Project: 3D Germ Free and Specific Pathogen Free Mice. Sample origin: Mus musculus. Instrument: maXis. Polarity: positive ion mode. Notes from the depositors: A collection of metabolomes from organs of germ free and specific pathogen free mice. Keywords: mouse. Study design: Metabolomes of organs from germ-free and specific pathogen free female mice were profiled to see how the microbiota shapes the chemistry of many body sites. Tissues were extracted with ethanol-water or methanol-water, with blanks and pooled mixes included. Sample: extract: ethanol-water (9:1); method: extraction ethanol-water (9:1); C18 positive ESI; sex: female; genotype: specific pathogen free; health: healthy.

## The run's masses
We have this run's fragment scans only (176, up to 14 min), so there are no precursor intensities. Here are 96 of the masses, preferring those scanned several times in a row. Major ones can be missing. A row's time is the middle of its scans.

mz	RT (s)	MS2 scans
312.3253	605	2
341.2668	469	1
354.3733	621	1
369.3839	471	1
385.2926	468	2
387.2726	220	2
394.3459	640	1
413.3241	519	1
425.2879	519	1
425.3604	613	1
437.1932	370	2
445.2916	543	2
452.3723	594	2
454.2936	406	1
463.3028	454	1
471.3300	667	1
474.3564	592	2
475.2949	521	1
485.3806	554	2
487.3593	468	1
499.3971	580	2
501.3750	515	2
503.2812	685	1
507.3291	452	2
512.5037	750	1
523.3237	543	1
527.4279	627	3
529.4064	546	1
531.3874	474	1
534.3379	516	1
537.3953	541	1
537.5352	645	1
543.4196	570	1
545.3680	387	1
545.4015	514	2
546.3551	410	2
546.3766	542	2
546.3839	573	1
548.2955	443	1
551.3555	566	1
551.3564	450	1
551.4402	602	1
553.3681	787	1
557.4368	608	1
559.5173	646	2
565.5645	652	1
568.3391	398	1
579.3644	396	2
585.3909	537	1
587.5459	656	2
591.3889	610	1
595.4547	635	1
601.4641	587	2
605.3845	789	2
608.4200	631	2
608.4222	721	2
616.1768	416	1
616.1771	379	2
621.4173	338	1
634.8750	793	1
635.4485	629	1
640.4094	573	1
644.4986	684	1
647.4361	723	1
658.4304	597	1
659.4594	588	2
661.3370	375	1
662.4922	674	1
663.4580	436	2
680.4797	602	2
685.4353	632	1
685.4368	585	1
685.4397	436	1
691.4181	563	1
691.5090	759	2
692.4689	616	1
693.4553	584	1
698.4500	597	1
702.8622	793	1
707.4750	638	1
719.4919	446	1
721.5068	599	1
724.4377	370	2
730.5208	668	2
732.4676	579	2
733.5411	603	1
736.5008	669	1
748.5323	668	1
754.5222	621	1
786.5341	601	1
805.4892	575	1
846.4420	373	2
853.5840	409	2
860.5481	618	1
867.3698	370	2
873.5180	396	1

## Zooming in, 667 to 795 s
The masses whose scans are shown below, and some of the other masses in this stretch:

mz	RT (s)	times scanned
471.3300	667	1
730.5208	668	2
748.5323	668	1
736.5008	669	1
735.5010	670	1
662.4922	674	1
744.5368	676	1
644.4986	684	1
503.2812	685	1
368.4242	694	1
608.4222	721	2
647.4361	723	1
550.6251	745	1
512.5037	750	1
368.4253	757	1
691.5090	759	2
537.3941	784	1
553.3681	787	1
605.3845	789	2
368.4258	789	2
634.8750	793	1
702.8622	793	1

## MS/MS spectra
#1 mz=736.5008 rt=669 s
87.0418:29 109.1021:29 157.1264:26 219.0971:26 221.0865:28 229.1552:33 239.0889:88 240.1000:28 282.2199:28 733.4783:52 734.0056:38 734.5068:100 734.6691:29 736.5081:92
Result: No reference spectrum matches. No formula scored well. By mass alone: 109.1021 C8H13+.

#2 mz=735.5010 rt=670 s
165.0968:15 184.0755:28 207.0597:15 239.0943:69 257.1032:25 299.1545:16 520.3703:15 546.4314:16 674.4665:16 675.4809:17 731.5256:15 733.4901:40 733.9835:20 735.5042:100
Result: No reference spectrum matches. No formula scored well. Neutral losses: C2H4O2 to 675.4809.

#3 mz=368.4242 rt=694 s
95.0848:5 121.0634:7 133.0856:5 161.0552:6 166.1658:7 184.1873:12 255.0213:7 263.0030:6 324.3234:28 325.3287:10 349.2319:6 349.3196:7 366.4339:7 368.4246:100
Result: Tentative composition C25H54N+. This scan alone may not settle the call.

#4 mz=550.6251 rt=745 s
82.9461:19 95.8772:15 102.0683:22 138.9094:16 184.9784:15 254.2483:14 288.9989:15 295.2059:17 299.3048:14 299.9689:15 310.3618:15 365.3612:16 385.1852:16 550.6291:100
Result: Tentative composition C38H80N+. This scan alone may not settle the call. Some main peaks are unassigned, so the spectrum may be mixed.

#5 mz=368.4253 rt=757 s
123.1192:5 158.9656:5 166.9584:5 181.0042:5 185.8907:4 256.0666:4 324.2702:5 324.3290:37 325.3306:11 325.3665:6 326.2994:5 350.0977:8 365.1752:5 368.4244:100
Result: Tentative composition C25H54N+. This scan alone may not settle the call.

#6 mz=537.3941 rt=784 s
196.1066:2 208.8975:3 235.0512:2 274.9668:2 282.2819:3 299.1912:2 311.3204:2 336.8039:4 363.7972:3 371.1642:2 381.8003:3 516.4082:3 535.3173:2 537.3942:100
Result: Tentative composition C35H53O4+.

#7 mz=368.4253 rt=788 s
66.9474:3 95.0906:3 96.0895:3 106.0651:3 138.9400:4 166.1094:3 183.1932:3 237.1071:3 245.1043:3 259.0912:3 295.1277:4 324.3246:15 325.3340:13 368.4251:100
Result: Tentative composition C25H54N+. This scan alone may not settle the call.

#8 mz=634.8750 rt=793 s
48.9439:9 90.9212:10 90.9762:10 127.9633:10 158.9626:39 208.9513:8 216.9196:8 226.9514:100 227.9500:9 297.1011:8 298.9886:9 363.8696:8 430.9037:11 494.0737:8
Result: Likely salt cluster ion. This scan alone may not settle the call.

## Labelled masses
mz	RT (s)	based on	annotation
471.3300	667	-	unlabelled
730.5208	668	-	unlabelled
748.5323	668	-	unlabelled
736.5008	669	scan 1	unlabelled
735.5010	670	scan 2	unlabelled
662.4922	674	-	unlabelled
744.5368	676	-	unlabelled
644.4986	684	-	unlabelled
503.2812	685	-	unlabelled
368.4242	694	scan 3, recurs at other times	tentatively C25H54N+ (perhaps background, or a peak's tail)
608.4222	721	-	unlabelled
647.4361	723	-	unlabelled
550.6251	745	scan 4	tentatively C38H80N+ (the spectrum may be mixed)
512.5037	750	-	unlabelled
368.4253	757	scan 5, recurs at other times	tentatively C25H54N+ (perhaps background, or a peak's tail)
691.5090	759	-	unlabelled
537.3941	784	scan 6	tentatively C35H53O4+
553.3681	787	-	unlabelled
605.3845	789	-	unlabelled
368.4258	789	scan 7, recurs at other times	tentatively C25H54N+ (perhaps background, or a peak's tail)
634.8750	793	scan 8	probably a salt cluster ion
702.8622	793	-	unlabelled